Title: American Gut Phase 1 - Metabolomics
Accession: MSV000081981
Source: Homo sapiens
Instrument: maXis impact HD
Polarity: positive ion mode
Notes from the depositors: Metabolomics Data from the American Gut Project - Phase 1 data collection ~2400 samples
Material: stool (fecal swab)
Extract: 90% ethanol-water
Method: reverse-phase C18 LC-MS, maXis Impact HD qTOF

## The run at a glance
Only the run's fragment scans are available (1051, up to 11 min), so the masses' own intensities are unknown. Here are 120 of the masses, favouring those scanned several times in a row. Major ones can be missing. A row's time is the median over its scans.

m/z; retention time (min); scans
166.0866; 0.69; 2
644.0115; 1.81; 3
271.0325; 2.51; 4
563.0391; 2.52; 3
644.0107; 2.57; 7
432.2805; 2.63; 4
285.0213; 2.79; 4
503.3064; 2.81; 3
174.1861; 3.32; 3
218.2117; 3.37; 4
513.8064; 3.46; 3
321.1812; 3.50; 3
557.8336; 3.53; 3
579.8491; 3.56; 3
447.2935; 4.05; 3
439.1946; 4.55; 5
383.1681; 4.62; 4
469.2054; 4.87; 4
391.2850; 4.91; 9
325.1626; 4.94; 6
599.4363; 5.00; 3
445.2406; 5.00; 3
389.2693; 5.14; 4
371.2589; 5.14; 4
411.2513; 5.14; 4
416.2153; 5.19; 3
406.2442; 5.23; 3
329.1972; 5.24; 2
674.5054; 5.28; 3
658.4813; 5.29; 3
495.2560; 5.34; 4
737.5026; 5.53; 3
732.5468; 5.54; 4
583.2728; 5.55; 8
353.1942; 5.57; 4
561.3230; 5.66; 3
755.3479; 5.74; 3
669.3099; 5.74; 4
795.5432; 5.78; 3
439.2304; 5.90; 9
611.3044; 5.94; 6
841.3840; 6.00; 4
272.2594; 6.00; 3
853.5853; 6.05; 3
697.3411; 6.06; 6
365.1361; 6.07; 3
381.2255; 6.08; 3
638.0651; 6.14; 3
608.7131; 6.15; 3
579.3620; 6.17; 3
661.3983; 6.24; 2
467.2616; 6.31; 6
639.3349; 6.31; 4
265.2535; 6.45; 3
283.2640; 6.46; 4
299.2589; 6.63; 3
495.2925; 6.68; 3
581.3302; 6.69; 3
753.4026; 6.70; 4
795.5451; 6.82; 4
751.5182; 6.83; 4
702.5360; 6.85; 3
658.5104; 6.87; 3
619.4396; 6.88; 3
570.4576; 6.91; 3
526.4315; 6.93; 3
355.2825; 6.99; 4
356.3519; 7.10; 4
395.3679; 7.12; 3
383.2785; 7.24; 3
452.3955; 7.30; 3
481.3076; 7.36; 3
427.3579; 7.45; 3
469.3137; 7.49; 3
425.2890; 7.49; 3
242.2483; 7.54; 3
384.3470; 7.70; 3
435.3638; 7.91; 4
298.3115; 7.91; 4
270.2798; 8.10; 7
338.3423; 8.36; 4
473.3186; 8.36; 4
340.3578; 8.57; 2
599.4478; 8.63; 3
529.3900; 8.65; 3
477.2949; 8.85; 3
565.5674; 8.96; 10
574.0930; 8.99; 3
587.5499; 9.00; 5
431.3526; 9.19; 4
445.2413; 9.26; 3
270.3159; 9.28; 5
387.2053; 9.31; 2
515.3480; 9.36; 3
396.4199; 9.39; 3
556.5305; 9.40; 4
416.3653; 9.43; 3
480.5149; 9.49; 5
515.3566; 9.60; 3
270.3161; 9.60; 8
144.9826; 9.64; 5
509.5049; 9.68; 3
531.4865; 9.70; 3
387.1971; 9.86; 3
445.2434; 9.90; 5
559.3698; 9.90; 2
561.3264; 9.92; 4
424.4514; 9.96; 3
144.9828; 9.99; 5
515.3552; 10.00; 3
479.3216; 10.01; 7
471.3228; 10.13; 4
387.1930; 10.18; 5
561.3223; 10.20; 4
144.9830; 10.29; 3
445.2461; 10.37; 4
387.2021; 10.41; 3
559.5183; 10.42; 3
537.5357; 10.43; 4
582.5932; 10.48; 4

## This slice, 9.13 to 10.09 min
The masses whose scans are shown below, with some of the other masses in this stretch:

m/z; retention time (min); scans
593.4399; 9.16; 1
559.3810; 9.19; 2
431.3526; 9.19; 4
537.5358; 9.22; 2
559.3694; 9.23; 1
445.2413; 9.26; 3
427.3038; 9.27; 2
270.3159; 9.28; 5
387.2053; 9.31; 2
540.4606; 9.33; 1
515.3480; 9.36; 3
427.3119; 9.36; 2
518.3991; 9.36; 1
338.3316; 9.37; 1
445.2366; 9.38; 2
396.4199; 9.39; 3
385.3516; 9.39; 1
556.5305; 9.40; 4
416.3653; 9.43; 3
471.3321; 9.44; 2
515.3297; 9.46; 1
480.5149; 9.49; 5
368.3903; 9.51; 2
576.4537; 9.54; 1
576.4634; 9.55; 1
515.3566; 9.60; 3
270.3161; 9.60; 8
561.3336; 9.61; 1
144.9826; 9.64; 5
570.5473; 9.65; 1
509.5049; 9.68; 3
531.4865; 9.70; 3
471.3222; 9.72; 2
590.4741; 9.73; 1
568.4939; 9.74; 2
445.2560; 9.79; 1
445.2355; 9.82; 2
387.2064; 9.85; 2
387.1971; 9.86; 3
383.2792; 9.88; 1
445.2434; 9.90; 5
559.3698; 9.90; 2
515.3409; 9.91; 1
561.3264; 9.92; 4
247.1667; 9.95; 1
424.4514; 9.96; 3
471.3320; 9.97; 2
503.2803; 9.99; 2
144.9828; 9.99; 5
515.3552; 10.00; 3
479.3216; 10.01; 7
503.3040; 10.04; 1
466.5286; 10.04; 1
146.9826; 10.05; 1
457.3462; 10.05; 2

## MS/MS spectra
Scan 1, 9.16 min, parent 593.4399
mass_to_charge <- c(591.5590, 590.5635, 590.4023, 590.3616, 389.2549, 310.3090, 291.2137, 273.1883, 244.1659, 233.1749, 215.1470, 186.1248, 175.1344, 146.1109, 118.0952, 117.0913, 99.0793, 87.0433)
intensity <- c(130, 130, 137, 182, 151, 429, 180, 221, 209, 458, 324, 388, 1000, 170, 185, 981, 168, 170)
Tentatively the lipid HexCer 24:1;O3 (C30H57NO9, [M+NH4]+). A better scan would help confirm this. Estimated probability 0.68.
Peak assignments:
- 389.2549 = C20H37O7+
- 310.3090 = C20H40NO+
- 233.1749 = C12H25O4+
- 175.1344 = C12H17N+•
- 117.0913 = C6H13O2+
- 99.0793 = C6H11O+
- 87.0433 = C4H7O2+

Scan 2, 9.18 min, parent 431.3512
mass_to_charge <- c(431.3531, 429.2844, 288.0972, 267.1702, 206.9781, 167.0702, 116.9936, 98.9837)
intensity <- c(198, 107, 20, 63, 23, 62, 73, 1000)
Tentative composition C28H47O3+. A better scan would help confirm this. Much of the strong signal is not assigned to this ion.

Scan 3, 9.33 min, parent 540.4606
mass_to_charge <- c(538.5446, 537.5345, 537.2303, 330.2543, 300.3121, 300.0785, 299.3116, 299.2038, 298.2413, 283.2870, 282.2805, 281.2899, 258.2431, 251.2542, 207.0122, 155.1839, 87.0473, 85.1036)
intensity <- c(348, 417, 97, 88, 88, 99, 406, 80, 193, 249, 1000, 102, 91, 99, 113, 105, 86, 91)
The ion is C32H62NO5+. A better scan would help confirm this. Much of the strong signal is not assigned to this ion.

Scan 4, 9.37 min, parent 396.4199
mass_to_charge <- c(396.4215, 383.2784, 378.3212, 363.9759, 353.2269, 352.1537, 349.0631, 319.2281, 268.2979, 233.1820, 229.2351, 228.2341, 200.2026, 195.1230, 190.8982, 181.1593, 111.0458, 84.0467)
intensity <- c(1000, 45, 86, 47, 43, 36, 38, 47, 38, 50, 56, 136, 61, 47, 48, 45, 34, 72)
Tentative composition C26H54NO+. A better scan would help confirm this.

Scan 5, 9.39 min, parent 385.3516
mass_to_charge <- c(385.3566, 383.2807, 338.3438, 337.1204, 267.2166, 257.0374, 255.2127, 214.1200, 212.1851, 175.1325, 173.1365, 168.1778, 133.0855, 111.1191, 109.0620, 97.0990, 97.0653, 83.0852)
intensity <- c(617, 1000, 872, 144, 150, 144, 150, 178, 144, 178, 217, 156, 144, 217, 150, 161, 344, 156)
Small ions: 97.0653 C6H9O+, 83.0852 C6H11+. Formula: undetermined. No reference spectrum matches.

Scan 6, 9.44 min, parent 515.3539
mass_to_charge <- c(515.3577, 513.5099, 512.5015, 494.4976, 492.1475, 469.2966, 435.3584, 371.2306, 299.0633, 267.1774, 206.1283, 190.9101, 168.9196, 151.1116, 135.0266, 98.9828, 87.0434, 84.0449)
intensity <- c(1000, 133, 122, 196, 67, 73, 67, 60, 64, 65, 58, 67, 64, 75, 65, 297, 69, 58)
Small ions: 87.0434 C4H7O2+, 84.0449 C4H6NO+. Possible markers: 84.0449 (glutamate or glutamine fragment). Formula: undetermined. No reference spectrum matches.

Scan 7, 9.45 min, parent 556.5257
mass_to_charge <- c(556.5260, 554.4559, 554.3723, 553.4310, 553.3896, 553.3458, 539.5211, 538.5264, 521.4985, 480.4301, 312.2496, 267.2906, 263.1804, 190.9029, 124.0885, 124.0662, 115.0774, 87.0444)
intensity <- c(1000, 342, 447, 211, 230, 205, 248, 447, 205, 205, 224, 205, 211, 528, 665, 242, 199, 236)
The ion is C34H70NO4+. A better scan would help confirm this. Much of the strong signal is not assigned to this ion.

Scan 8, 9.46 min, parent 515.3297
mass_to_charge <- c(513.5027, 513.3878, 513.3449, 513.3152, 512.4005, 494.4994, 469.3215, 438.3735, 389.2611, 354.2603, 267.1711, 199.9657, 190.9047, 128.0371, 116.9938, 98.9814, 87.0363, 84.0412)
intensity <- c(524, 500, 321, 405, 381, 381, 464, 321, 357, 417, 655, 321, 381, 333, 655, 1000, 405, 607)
Neutral losses: CH2O2 to 469.3215. Formula: undetermined. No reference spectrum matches.

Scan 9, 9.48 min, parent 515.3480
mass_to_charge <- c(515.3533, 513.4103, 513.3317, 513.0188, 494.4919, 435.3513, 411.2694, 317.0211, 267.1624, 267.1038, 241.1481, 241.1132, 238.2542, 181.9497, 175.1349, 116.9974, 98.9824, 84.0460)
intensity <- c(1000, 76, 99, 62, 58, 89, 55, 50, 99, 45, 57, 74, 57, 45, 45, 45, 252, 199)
Formula: undetermined. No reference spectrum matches.

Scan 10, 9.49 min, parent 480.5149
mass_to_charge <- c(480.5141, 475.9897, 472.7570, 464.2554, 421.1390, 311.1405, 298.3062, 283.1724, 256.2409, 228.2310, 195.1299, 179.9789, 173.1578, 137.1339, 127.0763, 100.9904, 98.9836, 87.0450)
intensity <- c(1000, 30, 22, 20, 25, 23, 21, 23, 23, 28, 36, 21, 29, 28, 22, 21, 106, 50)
Tentative composition C32H66NO+. A better scan would help confirm this.

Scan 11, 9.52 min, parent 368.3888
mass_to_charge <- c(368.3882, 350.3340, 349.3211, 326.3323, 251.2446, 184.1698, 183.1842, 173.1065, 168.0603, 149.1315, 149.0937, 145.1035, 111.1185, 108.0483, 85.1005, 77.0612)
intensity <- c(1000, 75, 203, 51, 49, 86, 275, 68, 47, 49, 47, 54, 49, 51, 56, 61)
The ion is C24H50NO+. A better scan would help confirm this.

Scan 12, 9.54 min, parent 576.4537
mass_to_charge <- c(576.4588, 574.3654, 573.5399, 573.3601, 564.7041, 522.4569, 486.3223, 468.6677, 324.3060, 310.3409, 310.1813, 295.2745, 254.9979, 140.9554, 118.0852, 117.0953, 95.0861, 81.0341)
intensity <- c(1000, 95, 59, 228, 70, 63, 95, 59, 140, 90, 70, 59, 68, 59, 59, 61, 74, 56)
Small ions: 118.0852 C5H12NO2+, 95.0861 C7H11+, 81.0341 C5H5O+. Formula: undetermined. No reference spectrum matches.

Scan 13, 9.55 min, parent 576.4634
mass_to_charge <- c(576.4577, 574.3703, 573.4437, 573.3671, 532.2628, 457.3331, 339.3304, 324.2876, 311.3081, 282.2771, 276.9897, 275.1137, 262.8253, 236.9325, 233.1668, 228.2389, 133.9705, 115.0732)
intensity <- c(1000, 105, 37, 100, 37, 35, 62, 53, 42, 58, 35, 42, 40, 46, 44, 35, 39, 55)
Tentative composition C33H63NNaO5+. Another ion of the same compound would help confirm this.

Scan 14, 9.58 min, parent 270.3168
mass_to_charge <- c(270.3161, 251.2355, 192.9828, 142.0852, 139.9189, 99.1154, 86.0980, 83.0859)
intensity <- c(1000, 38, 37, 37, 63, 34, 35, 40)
Tentative composition C18H40N+. A better scan would help confirm this.

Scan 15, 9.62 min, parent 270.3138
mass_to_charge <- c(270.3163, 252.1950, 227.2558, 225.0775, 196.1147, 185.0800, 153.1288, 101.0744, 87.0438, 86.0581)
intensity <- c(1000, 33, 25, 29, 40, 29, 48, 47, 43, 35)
Tentative composition C18H40N+. A better scan would help confirm this.

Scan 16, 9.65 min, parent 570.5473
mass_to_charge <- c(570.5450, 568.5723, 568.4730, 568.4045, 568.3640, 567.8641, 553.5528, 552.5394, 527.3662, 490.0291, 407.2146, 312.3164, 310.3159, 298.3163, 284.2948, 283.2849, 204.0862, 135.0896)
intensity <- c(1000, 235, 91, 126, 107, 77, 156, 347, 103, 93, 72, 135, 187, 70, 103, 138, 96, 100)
The ion is C35H72NO4+. A better scan would help confirm this.

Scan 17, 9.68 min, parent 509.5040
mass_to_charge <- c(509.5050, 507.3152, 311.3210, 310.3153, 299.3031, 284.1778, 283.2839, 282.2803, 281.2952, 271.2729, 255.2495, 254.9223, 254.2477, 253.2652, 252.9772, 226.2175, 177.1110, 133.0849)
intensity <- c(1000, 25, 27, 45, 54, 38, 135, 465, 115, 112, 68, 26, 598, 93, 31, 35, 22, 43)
Tentative composition C32H65N2O2+. A better scan would help confirm this. Estimated probability 0.77.
Candidates for C32H64N2O2 [M+H]+, with the chance of each:
- N-[2-(tetradecanoylamino)ethyl]hexadecanamide, CCCCCCCCCCCCCCCC(=O)NCCNC(=O)CCCCCCCCCCCCC 0.11
- N-[4-(tetradecanoylamino)butyl]tetradecanamide, CCCCCCCCCCCCCC(=O)NCCCCNC(=O)CCCCCCCCCCCCC 0.03
- something else 0.86
Peak assignments:
- 509.5050 = C32H65N2O2+ precursor
- 282.2803 = C18H36NO+
- 281.2952 = C18H37N2+
- 271.2729 = C16H35N2O+
- 254.2477 = C16H32NO+
- 226.2175 = C14H28NO+

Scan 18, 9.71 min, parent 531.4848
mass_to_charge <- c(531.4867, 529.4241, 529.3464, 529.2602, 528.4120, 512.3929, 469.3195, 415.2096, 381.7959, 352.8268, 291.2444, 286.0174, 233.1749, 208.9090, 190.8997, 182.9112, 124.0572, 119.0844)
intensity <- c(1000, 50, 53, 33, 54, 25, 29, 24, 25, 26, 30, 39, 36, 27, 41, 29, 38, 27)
Tentative composition C32H64N2NaO2+. Another ion of the same compound would help confirm this.

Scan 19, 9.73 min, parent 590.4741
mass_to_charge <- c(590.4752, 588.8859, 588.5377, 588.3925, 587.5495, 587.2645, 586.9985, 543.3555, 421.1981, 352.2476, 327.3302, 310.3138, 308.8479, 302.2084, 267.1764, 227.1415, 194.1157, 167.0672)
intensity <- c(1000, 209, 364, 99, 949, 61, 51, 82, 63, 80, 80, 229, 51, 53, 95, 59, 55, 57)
Tentative composition C34H65NNaO5+. Another ion of the same compound would help confirm this. Much of the strong signal is not assigned to this ion.

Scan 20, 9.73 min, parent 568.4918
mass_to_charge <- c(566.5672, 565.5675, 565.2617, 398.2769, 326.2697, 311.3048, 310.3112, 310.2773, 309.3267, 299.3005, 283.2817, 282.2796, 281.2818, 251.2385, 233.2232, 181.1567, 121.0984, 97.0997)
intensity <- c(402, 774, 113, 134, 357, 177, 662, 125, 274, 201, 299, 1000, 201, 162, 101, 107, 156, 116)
Tentative composition C34H66NO5+.

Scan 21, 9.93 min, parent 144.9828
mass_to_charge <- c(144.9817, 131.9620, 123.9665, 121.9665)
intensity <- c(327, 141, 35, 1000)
Reads as inorganic or metal-containing ion. Estimated probability 0.80.

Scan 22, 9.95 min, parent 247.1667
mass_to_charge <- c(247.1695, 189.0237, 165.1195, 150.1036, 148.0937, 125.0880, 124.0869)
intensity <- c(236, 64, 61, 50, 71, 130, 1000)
The ion is C12H19N6+. A better scan would help confirm this. Estimated probability 0.97.
Peak assignments:
- 124.0869 = C6H10N3+ (C6H9N3 lost)

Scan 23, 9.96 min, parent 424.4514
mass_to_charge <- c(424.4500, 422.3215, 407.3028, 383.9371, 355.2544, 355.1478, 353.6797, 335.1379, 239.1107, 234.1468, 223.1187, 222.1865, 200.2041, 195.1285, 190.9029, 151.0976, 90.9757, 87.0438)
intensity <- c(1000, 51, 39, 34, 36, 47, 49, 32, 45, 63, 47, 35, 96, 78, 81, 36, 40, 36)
Tentative composition C28H58NO+. A better scan would help confirm this.

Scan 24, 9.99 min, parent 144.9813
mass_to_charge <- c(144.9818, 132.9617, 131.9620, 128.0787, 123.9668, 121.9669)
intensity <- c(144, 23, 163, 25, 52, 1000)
Reads as inorganic or metal-containing ion. Estimated probability 0.80.

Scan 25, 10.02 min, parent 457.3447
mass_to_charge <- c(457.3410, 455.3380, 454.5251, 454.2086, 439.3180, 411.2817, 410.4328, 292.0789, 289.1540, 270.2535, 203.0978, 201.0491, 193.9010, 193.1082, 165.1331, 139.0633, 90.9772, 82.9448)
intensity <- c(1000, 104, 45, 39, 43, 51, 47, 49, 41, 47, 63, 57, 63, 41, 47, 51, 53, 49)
Tentative composition C28H45N2O3+. A better scan would help confirm this.

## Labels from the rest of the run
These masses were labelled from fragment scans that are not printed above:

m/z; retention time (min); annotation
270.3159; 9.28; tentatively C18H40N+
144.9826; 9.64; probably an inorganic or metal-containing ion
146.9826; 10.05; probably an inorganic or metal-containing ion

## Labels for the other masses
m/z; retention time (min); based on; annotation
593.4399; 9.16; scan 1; tentatively HexCer 24:1;O3, C30H57NO9 [M+NH4]+
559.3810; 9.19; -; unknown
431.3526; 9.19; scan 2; tentatively C28H47O3+ (the spectrum may be mixed)
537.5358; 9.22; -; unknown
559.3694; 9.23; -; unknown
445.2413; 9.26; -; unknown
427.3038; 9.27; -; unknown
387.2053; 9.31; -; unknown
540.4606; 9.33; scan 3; probably C32H62NO5+ (the spectrum may be mixed)
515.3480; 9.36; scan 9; unknown
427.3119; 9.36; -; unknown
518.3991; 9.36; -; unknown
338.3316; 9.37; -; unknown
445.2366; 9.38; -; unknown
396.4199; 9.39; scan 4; tentatively C26H54NO+
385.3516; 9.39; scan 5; unknown
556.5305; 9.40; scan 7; probably C34H70NO4+ (the spectrum may be mixed)
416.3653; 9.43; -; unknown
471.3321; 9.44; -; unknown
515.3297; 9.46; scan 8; unknown
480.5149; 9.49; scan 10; tentatively C32H66NO+
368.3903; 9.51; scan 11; probably C24H50NO+
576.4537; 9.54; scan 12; unknown
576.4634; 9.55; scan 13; tentatively C33H63NNaO5+
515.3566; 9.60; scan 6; unknown
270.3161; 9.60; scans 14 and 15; tentatively C18H40N+
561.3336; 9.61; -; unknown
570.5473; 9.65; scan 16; probably C35H72NO4+
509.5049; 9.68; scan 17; tentatively C32H65N2O2+
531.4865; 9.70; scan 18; tentatively C32H64N2NaO2+
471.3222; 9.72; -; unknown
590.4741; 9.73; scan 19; tentatively C34H65NNaO5+ (the spectrum may be mixed)
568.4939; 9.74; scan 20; tentatively C34H66NO5+
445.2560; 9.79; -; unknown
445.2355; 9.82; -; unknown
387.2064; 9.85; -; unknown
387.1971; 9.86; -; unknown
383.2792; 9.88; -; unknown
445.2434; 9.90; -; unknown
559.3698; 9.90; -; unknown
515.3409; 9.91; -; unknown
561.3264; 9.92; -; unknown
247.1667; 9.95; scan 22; probably C12H19N6+
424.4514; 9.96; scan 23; tentatively C28H58NO+
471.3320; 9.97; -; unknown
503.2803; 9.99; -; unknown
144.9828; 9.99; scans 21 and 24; probably an inorganic or metal-containing ion
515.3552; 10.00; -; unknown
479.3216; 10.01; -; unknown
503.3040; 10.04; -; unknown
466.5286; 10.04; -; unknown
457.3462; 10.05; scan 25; tentatively C28H45N2O3+